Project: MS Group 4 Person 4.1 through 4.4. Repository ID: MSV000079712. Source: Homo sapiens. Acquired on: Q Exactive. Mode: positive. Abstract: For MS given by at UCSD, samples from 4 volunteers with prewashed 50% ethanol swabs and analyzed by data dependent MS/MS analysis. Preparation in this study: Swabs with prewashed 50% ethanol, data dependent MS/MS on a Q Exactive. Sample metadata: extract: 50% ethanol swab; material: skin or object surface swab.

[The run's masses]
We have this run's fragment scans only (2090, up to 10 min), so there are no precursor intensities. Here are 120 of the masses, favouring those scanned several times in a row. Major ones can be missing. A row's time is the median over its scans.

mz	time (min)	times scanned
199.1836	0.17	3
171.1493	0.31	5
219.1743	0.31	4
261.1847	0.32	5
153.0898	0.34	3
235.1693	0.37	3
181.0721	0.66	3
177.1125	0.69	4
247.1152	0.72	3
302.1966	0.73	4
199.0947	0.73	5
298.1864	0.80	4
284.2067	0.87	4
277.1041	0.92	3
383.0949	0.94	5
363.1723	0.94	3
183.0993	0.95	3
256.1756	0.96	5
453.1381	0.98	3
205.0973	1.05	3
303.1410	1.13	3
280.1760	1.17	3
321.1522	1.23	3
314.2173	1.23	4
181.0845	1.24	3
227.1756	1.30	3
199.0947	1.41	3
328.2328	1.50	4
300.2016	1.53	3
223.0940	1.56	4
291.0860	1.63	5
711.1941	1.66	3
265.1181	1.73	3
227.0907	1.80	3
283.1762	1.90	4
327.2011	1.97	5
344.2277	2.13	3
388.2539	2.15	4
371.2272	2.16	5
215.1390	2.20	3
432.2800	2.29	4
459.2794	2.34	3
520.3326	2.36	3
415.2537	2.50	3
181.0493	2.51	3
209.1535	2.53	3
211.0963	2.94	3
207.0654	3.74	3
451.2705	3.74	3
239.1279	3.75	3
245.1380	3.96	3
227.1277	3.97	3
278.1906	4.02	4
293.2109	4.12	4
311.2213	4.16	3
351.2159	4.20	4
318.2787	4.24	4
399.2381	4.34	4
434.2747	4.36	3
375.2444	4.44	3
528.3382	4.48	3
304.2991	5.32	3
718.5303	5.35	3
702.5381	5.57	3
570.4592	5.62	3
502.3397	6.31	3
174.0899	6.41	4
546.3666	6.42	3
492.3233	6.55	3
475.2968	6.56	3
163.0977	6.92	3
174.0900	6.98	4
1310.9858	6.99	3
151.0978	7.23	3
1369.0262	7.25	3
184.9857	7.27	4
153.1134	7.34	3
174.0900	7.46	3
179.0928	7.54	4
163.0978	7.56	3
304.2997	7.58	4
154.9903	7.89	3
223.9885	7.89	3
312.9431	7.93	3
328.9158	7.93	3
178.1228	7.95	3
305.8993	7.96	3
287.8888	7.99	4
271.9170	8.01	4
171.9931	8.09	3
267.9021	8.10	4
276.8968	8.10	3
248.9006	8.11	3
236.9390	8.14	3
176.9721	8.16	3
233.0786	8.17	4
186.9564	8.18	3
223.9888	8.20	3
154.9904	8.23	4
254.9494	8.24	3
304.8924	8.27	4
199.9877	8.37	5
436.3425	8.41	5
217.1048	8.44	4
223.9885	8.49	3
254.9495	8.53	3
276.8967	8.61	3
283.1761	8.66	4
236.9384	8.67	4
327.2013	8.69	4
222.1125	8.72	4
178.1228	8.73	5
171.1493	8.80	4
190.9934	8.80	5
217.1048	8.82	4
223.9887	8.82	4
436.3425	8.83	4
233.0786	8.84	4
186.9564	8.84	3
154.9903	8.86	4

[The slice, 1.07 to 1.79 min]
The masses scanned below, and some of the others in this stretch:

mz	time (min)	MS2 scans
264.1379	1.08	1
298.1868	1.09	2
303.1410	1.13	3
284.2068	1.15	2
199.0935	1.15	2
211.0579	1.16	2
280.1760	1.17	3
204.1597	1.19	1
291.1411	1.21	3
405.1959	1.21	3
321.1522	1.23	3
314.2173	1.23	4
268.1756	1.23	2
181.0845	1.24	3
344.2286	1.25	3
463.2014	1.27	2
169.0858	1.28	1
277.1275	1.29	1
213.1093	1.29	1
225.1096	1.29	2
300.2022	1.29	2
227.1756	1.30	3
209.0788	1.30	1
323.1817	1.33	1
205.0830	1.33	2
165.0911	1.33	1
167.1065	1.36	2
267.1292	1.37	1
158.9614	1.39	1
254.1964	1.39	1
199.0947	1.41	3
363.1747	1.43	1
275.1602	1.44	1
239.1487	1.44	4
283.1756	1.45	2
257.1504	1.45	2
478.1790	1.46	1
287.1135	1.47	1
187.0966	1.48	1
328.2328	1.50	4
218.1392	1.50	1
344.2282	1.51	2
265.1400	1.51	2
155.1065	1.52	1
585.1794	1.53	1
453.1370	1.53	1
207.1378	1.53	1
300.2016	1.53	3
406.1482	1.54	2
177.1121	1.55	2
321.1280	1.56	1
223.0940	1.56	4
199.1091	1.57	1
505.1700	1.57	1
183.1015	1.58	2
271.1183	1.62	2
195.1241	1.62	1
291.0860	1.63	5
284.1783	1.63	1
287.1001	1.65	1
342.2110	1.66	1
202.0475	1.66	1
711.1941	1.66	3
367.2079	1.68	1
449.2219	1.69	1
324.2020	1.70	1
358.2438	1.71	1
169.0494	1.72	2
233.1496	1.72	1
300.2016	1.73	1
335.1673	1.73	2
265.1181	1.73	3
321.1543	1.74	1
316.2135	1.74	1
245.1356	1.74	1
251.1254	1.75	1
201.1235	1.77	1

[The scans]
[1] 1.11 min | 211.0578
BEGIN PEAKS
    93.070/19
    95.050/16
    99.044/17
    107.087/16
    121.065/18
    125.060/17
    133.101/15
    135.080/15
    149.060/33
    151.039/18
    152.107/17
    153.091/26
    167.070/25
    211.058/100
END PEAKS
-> By mass alone: 125.060 C7H9O2+, 99.044 C5H7O2+, 95.050 C6H7O+.

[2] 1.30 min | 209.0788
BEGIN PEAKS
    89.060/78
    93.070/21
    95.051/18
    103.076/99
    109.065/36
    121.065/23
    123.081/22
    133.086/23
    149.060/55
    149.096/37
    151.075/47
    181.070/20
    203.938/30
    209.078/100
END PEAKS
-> Ion formula probably C9H14NaO4+. The call may need more than this one scan.

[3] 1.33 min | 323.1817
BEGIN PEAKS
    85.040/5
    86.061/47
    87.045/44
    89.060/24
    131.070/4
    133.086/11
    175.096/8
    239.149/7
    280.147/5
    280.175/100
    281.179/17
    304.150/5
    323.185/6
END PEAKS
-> Formula candidates: C13H27N2O7+, score 0.23. Precursor loses HNCO to 280.175. By mass alone: 89.060 C4H9O2+, 87.045 C4H7O2+, 86.061 C4H8NO+, 85.040 C3H5N2O+. Possible markers: 89.060 (polyethylene glycol unit).

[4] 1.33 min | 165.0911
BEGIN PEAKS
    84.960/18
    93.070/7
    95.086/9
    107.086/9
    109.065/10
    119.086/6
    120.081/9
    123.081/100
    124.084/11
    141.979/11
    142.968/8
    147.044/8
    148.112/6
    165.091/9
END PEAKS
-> Ion C10H13O2+, likely [M+H]+ of C10H12O2; structure open. (p = 0.83).
Peaks: m/z 93.070 C7H9+ (C3H4O2 lost); m/z 95.086 C7H11+ (C3H2O2 lost); m/z 107.086 C8H11+ (C2H2O2 lost); m/z 109.065 C7H9O+ (C3H4O lost); m/z 119.086 C9H11+ (CH2O2 lost); m/z 123.081 C8H11O+ (C2H2O lost); m/z 165.091 C10H13O2+ precursor

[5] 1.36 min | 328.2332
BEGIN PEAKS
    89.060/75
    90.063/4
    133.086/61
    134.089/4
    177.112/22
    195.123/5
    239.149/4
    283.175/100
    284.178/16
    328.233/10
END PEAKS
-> Tentatively CCOCCOCCOCCOCCOCCOCCO (C14H30O7, [M+NH4]+). (p = 0.62). Class: Organooxygen compounds.
Chance of each structure for C14H30O7 [M+NH4]+: CCOCCOCCOCCOCCOCCOCCO: 62%; other: 38%
Peaks: m/z 89.060 C4H9O2+; m/z 195.123 C8H19O5+; m/z 239.149 C10H23O6+ (C4H11NO lost); m/z 283.175 C12H27O7+ (C2H7N lost); m/z 328.233 C14H34NO7+ precursor

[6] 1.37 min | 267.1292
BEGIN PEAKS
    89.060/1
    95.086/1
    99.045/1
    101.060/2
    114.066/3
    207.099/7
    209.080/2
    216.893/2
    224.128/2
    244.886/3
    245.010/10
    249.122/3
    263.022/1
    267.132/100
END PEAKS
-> No annotation.

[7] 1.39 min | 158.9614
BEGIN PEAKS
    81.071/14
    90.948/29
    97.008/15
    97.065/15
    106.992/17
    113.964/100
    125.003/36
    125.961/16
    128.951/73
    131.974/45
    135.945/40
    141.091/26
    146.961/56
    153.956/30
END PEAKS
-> Reads as salt cluster ion. (p = 0.80)

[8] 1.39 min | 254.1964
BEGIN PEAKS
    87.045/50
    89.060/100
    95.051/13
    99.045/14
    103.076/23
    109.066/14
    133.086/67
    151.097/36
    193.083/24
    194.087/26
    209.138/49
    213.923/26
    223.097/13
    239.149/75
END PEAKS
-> Ion formula probably C11H28NO5+. (p = 0.62).
Peaks: m/z 87.045 C4H7O2+; m/z 89.060 C4H9O2+; m/z 103.076 C5H11O2+; m/z 151.097 C6H15O4+; m/z 209.138 C9H21O5+ (C2H7N lost)

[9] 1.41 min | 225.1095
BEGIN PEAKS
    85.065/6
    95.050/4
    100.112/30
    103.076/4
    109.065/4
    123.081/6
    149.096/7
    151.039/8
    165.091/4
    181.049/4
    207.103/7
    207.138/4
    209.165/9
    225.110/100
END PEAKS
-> Ion formula probably C10H18NaO4+.

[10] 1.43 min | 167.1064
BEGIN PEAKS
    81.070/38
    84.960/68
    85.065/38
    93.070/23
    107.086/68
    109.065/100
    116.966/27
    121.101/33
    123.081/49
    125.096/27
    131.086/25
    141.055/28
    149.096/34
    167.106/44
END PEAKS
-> Ion C10H15O2+, likely [M+H]+ of C10H14O2; structure open. (p = 0.90).
Peaks: m/z 81.070 C6H9+ (C4H6O2 lost); m/z 85.065 C5H9O+ (C5H6O lost); m/z 93.070 C7H9+ (C3H6O2 lost); m/z 107.086 C8H11+ (C2H4O2 lost); m/z 109.065 C7H9O+ (C3H6O lost); m/z 121.101 C9H13+ (CH2O2 lost); m/z 123.081 C8H11O+ (C2H4O lost); m/z 125.096 C8H13O+ (C2H2O lost); m/z 131.086 C10H11+ (2 H2O lost); m/z 149.096 C10H13O+ (H2O lost); m/z 167.106 C10H15O2+ precursor

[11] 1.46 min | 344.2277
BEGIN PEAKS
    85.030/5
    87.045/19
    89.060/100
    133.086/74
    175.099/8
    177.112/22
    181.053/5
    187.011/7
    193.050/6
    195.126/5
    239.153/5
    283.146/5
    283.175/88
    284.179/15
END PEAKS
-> Likely heptaethylene glycol, OCCOCCOCCOCCOCCOCCOCCO (C14H30O8, [M+NH4]+). (p = 0.78). Class: Organooxygen compounds.
Chance of each structure for C14H30O8 [M+NH4]+: heptaethylene glycol, OCCOCCOCCOCCOCCOCCOCCO: 78%; other: 22%
Peaks: m/z 87.045 C4H7O2+; m/z 89.060 C4H9O2+; m/z 283.175 C12H27O7+ (C2H7NO lost)

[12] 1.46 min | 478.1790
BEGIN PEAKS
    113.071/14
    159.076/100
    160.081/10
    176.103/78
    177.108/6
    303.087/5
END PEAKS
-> By mass alone: 159.076 C6H11N2O3+, 113.071 C5H9N2O+.

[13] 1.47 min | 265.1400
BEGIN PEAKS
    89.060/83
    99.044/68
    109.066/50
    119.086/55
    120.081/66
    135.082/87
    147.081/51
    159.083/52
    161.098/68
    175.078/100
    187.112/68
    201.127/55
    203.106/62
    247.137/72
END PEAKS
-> By mass alone: 99.044 C5H7O2+, 89.060 C4H9O2+. Possible markers: 89.060 (polyethylene glycol unit).

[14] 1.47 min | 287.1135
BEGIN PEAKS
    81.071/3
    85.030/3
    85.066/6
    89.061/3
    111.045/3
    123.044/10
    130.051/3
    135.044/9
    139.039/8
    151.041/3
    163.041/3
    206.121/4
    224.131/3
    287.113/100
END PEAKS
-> Formula candidates: C14H15N4O3+, score 0.12. By mass alone: 123.044 C7H7O2+.

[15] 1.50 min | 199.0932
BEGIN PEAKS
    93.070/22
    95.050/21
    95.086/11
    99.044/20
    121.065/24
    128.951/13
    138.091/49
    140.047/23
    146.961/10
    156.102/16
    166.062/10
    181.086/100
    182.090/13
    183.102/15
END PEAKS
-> Ion formula probably C8H16NaO4+. Another ion of the same compound would help confirm this.

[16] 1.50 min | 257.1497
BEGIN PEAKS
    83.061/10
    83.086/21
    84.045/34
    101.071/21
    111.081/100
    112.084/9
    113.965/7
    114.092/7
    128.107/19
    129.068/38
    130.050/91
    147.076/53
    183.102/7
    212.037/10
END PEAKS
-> Ion formula probably C12H21N2O4+. (p = 0.81).
Peaks: m/z 83.061 C4H7N2+; m/z 83.086 C6H11+; m/z 84.045 C4H6NO+; m/z 101.071 C4H9N2O+; m/z 111.081 C7H11O+; m/z 114.092 C6H12NO+; m/z 128.107 C7H14NO+; m/z 130.050 C5H8NO3+; m/z 147.076 C5H11N2O3+; m/z 183.102 C10H15O3+ (C2H6N2O lost)

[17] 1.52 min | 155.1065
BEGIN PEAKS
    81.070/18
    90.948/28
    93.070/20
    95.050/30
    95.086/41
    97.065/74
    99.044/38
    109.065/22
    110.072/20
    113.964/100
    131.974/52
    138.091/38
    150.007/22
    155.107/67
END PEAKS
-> The ion is C9H15O2+. Possibly formed in the source. (p = 1.00).
Peaks: m/z 81.070 C6H9+ (C3H6O2 lost); m/z 93.070 C7H9+ (C2H6O2 lost); m/z 95.050 C6H7O+ (C3H8O lost); m/z 95.086 C7H11+ (C2H4O2 lost); m/z 97.065 C6H9O+ (C3H6O lost); m/z 99.044 C5H7O2+ (C4H8 lost); m/z 109.065 C7H9O+ (C2H6O lost); m/z 155.107 C9H15O2+ precursor

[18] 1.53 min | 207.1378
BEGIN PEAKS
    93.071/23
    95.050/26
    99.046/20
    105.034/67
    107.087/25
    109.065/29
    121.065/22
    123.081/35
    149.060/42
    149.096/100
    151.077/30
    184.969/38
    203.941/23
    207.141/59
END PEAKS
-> Formula candidates: C13H19O2+, score 0.81. Under C13H19O2+: fragment formulas: 149.096 C10H13O+, 149.060 C9H9O2+, 123.081 C8H11O+, 121.065 C8H9O+, 109.065 C7H9O+, 105.034 C7H5O+, 95.050 C6H7O+, 93.071 C7H9+.

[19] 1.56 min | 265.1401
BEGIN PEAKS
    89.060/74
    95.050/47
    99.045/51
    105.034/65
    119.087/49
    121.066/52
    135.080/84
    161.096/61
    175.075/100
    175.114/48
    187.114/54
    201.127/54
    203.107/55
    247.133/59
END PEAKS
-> By mass alone: 99.045 C5H7O2+, 95.050 C6H7O+, 89.060 C4H9O2+. Possible markers: 89.060 (polyethylene glycol unit).

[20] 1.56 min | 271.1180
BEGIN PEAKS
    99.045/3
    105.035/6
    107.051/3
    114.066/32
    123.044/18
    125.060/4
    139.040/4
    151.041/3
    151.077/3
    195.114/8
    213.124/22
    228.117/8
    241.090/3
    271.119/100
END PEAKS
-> Precursor loses C6H10O4 to 125.060. By mass alone: 139.040 C7H7O3+, 125.060 C7H9O2+, 123.044 C7H7O2+.

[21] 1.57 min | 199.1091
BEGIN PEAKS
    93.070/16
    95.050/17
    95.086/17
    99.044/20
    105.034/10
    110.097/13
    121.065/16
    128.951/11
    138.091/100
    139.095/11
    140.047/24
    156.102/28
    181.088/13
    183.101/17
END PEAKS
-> By mass alone: 138.091 C8H12NO+, 121.065 C8H9O+, 110.097 C7H12N+, 99.044 C5H7O2+, 95.086 C7H11+, 95.050 C6H7O+, 93.070 C7H9+.

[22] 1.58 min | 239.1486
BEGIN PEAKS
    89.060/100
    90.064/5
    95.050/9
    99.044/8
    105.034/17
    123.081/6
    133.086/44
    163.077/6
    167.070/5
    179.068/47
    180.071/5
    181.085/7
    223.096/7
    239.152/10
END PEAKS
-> [M+H]+ of C10H22O6; a weak lead is pentaethylene glycol, OCCOCCOCCOCCOCCO or something close to it. (p = 0.58).
Chance of each structure for C10H22O6 [M+H]+: pentaethylene glycol, OCCOCCOCCOCCOCCO: 46%; other: 54%
Peaks: m/z 89.060 C4H9O2+; m/z 95.050 C6H7O+; m/z 99.044 C5H7O2+; m/z 105.034 C7H5O+; m/z 123.081 C8H11O+

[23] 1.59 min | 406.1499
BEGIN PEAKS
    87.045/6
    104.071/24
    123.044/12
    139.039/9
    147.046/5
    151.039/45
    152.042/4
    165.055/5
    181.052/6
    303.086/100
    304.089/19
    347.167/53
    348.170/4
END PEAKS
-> Ion C20H24NO8+, likely [M+H]+ of C20H23NO8; structure open. (p = 0.75).
Chance of each structure for C20H23NO8 [M+H]+: O=C(O)CCCNCc1c(O)cc(O)c2c1OC(c1ccc(O)c(O)c1)C(O)C2 (in silico): 14%; other: 86%
Peaks: m/z 87.045 C4H7O2+; m/z 104.071 C4H10NO2+; m/z 123.044 C7H7O2+; m/z 139.039 C7H7O3+; m/z 151.039 C8H7O3+; m/z 165.055 C9H9O3+; m/z 303.086 C16H15O6+

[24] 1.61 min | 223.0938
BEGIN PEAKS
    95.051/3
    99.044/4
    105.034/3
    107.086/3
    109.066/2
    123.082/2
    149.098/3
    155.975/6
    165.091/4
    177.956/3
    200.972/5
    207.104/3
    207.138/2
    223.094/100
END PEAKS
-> The ion is C10H16NaO4+. This scan alone may not settle the call.

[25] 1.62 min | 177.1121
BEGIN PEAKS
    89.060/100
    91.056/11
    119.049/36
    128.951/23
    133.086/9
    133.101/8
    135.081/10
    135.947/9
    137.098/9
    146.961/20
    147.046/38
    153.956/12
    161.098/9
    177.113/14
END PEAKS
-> Ion formula probably C8H17O4+. This scan alone may not settle the call. Much of the strong signal is not assigned to this ion.

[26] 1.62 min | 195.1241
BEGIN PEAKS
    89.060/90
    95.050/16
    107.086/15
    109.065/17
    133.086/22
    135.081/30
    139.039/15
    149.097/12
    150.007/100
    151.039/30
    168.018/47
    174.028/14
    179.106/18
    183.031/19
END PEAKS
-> By mass alone: 149.097 C10H13O+, 135.081 C9H11O+, 89.060 C4H9O2+. Possible markers: 89.060 (polyethylene glycol unit).

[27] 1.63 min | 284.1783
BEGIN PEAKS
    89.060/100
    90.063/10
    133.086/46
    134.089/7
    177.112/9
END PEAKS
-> Likely Hexaethylene glycol, OCCOCCOCCOCCOCCOCCO (C12H26O7, [M+H]+). (p = 0.81) Class: Organooxygen compounds. What was isolated is the M+1 isotope of that ion.

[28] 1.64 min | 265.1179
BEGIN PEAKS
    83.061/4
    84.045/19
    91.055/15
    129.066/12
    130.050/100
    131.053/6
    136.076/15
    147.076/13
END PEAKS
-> Putatively Phenylacetylglutamine (C13H16N2O4, [M+H]+): NC(=O)CCC(NC(=O)Cc1ccccc1)C(=O)O.
Peaks: m/z 83.061 C4H7N2+; m/z 84.045 C4H6NO+; m/z 91.055 C7H7+ benzyl/tropylium; m/z 129.066 C5H9N2O2+; m/z 130.050 C5H8NO3+; m/z 136.076 C8H10NO+; m/z 147.076 C5H11N2O3+

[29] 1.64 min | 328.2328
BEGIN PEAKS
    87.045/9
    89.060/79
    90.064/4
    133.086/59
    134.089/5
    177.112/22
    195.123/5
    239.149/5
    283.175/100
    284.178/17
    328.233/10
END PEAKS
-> Tentatively CCOCCOCCOCCOCCOCCOCCO (C14H30O7, [M+NH4]+). (p = 0.62). Class: Organooxygen compounds.
Chance of each structure for C14H30O7 [M+NH4]+: CCOCCOCCOCCOCCOCCOCCO: 62%; other: 38%
Peaks: m/z 87.045 C4H7O2+; m/z 89.060 C4H9O2+; m/z 195.123 C8H19O5+; m/z 239.149 C10H23O6+ (C4H11NO lost); m/z 283.175 C12H27O7+ (C2H7N lost); m/z 328.233 C14H34NO7+ precursor

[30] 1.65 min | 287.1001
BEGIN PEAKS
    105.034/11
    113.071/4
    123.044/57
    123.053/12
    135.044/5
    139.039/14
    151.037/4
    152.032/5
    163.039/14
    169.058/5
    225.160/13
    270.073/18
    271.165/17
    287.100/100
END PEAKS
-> Elutes with scan 28, and together they fit one molecule, C13H16N2O4, as [M+H]+ there and [M+Na]+ here. [M+Na]+ of C13H16N2O4; a weak lead is Phenylacetylglutamine, NC(=O)CCC(NC(=O)Cc1ccccc1)C(=O)O or something close to it. (p = 0.69). Class: Carboxylic acids and derivatives.
Chance of each structure for C13H16N2O4 [M+Na]+: Phenylacetylglutamine, NC(=O)CCC(NC(=O)Cc1ccccc1)C(=O)O: 26%; other: 74%
Peaks: m/z 105.034 C7H5O+; m/z 113.071 C5H9N2O+; m/z 123.044 C7H7O2+; m/z 123.053 C4H8N2NaO+; m/z 135.044 C8H7O2+; m/z 139.039 C7H7O3+; m/z 151.037 C6H8NaO3+; m/z 152.032 C5H7NNaO3+; m/z 163.039 C9H7O3+; m/z 169.058 C5H10N2NaO3+; m/z 270.073 C13H13NNaO4+ (NH3 lost); m/z 287.100 C13H16N2NaO4+ precursor

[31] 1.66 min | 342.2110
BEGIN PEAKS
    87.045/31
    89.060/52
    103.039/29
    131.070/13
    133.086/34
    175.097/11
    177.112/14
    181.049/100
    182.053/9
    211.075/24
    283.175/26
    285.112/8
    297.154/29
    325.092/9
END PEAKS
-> Ion formula probably C14H32NO8+. (p = 0.67).
Peaks: m/z 87.045 C4H7O2+; m/z 89.060 C4H9O2+; m/z 103.039 C4H7O3+; m/z 131.070 C6H11O3+; m/z 175.097 C8H15O4+; m/z 181.049 C9H9O4+; m/z 283.175 C12H27O7+ (C2H5NO lost); m/z 297.154 C12H25O8+ (C2H7N lost)

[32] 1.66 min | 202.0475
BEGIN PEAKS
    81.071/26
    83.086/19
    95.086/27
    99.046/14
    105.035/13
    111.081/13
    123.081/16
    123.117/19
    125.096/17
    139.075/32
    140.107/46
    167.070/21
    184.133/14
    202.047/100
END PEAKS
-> The ion is C9H9NNaO3+. Another ion of the same compound would help confirm this. Much of the strong signal is not assigned to this ion.

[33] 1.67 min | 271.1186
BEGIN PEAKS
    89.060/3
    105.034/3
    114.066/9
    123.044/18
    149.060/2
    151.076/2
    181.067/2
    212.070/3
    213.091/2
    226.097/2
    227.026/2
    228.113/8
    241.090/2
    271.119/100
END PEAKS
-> Best formula C14H14N4O2 as [M+H]+; not identified further.
Peaks: m/z 105.034 C7H5O+; m/z 114.066 C4H8N3O+; m/z 123.044 C7H7O2+; m/z 149.060 C9H9O2+; m/z 151.076 C9H11O2+; m/z 212.070 C13H10NO2+ (CH5N3 lost); m/z 226.097 C13H12N3O+ (CH3NO lost); m/z 228.113 C13H14N3O+ (HNCO lost); m/z 271.119 C14H15N4O2+ precursor

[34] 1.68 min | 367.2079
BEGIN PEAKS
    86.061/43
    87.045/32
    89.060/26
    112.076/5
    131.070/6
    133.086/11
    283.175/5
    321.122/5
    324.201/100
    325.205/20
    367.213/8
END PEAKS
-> Formula candidates: C15H31N2O8+, score 0.08. Precursor loses HNCO to 324.201. By mass alone: 131.070 C6H11O3+, 112.076 C6H10NO+, 89.060 C4H9O2+, 87.045 C4H7O2+, 86.061 C4H8NO+. Possible markers: 89.060 (polyethylene glycol unit).

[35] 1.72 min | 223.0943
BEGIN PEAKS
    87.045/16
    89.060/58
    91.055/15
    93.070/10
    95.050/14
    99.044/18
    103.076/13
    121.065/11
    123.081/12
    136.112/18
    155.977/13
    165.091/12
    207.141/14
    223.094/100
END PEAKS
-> Ion formula probably C10H16NaO4+. (p = 0.63).
Peaks: m/z 87.045 C4H7O2+; m/z 89.060 C4H9O2+; m/z 91.055 C7H7+; m/z 93.070 C7H9+; m/z 95.050 C6H7O+; m/z 99.044 C5H7O2+; m/z 103.076 C5H11O2+; m/z 121.065 C8H9O+; m/z 123.081 C8H11O+; m/z 165.091 C10H13O2+; m/z 223.094 C10H16NaO4+ precursor

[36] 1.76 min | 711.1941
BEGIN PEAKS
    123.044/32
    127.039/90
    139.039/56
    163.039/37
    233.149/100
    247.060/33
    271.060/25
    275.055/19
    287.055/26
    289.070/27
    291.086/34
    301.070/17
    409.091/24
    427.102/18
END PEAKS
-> Ion C35H35O16+, likely [M+H]+ of C35H34O16; structure open. (p = 0.96). Class: Flavonoids.
Chance of each structure for C35H34O16 [M+H]+: Oc1cc(O)c2c(c1)OC(c1ccc(O)c(O)c1)C(OC1OCC(O)C(O)C1O)C2c1c(O)cc(O)c2c1OC(c1ccc(O)c(O)c1)C(O)C2 (in silico): 16%; Oc1cc(O)c2c(c1)OC(c1ccc(O)c(O)c1)C(O)C2c1c(OC2OCC(O)C(O)C2O)cc(O)c2c1OC(c1ccc(O)c(O)c1)C(O)C2: 6%; other: 78%
Peaks: m/z 123.044 C7H7O2+; m/z 127.039 C6H7O3+; m/z 139.039 C7H7O3+; m/z 163.039 C9H7O3+; m/z 247.060 C13H11O5+; m/z 271.060 C15H11O5+; m/z 275.055 C14H11O6+; m/z 287.055 C15H11O6+; m/z 289.070 C15H13O6+; m/z 291.086 C15H15O6+; m/z 301.070 C16H13O6+; m/z 409.091 C22H17O8+; m/z 427.102 C22H19O9+

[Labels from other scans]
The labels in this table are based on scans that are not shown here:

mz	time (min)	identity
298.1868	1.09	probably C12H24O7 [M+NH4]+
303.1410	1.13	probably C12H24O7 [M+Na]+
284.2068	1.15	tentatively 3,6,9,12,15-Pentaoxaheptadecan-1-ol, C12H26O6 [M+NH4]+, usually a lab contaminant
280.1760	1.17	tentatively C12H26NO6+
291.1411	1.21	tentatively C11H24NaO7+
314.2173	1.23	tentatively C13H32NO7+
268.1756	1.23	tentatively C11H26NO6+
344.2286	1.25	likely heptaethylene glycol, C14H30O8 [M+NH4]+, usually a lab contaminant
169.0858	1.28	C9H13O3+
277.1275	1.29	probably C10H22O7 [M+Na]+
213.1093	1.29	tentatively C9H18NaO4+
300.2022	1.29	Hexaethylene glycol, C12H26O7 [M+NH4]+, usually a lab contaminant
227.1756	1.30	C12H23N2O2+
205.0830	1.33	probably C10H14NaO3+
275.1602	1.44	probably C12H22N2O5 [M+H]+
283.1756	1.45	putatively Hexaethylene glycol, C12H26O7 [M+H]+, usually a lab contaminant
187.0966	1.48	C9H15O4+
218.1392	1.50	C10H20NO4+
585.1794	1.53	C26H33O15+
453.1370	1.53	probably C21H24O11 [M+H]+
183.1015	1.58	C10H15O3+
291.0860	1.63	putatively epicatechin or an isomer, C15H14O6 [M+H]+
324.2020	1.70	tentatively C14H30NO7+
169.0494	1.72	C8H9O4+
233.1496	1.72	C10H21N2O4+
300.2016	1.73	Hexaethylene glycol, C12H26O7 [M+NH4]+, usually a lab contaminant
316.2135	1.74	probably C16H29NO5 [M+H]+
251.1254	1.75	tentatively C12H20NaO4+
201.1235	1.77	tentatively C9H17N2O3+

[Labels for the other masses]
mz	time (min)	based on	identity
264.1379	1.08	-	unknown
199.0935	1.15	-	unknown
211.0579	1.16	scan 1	unknown
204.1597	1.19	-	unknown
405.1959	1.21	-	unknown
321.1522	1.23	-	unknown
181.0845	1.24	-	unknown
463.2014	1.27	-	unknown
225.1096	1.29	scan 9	tentatively C10H18NaO4+
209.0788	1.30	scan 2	tentatively C9H14NaO4+
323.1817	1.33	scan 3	unknown
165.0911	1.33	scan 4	probably C10H12O2 [M+H]+
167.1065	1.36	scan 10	probably C10H14O2 [M+H]+
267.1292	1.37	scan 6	unknown
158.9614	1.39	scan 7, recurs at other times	probably a salt cluster ion (perhaps background, or a peak's tail)
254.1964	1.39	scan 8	tentatively C11H28NO5+
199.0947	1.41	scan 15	tentatively C8H16NaO4+
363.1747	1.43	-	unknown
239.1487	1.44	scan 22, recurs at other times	tentatively pentaethylene glycol or an isomer, C10H22O6 [M+H]+, usually a lab contaminant (perhaps background, or a peak's tail)
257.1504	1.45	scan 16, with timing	probably [M+H-H2O]+ of the molecule that gives 275.1602 (C12H22N2O5)
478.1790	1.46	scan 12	unknown
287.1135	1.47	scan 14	unknown
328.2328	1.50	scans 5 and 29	tentatively CCOCCOCCOCCOCCOCCOCCO, C14H30O7 [M+NH4]+, usually a lab contaminant
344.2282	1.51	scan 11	likely heptaethylene glycol, C14H30O8 [M+NH4]+, usually a lab contaminant
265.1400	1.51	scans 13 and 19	unknown
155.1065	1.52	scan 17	C9H15O2+
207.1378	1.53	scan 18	unknown
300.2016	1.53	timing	probably [M+NH4]+ of the molecule that gives 283.1756 (putatively Hexaethylene glycol), usually a lab contaminant
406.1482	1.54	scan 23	probably C20H23NO8 [M+H]+
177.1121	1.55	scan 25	tentatively C8H17O4+ (the spectrum may be mixed)
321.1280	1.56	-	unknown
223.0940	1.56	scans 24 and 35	probably C10H16NaO4+
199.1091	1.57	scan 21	unknown
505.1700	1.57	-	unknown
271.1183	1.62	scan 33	probably C14H14N4O2 [M+H]+
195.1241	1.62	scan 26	unknown
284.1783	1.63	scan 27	perhaps an isotope peak of C12H27O7+
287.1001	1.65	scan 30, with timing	probably [M+Na]+ of the molecule that gives 265.1181 (putatively Phenylacetylglutamine)
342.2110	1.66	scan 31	tentatively C14H32NO8+
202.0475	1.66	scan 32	probably C9H9NNaO3+ (the spectrum may be mixed)
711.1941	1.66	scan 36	probably C35H34O16 [M+H]+
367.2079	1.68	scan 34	unknown
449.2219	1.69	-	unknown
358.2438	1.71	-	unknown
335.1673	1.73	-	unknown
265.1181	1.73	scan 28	putatively Phenylacetylglutamine, C13H16N2O4 [M+H]+
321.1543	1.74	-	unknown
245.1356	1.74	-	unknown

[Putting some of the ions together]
- At 1.44 min, 2 masses probably come from one molecule, C12H22N2O5: 275.1602 [M+H]+ and 257.1504 [M+H-H2O]+.
- At 1.45 min, 2 masses probably come from one molecule, putatively Hexaethylene glycol (C12H26O7), usually a lab contaminant: 283.1756 [M+H]+ and 300.2016 [M+NH4]+.
- At 1.73 min, 2 masses probably come from one molecule, putatively Phenylacetylglutamine (C13H16N2O4): 265.1181 [M+H]+ and 287.1001 [M+Na]+.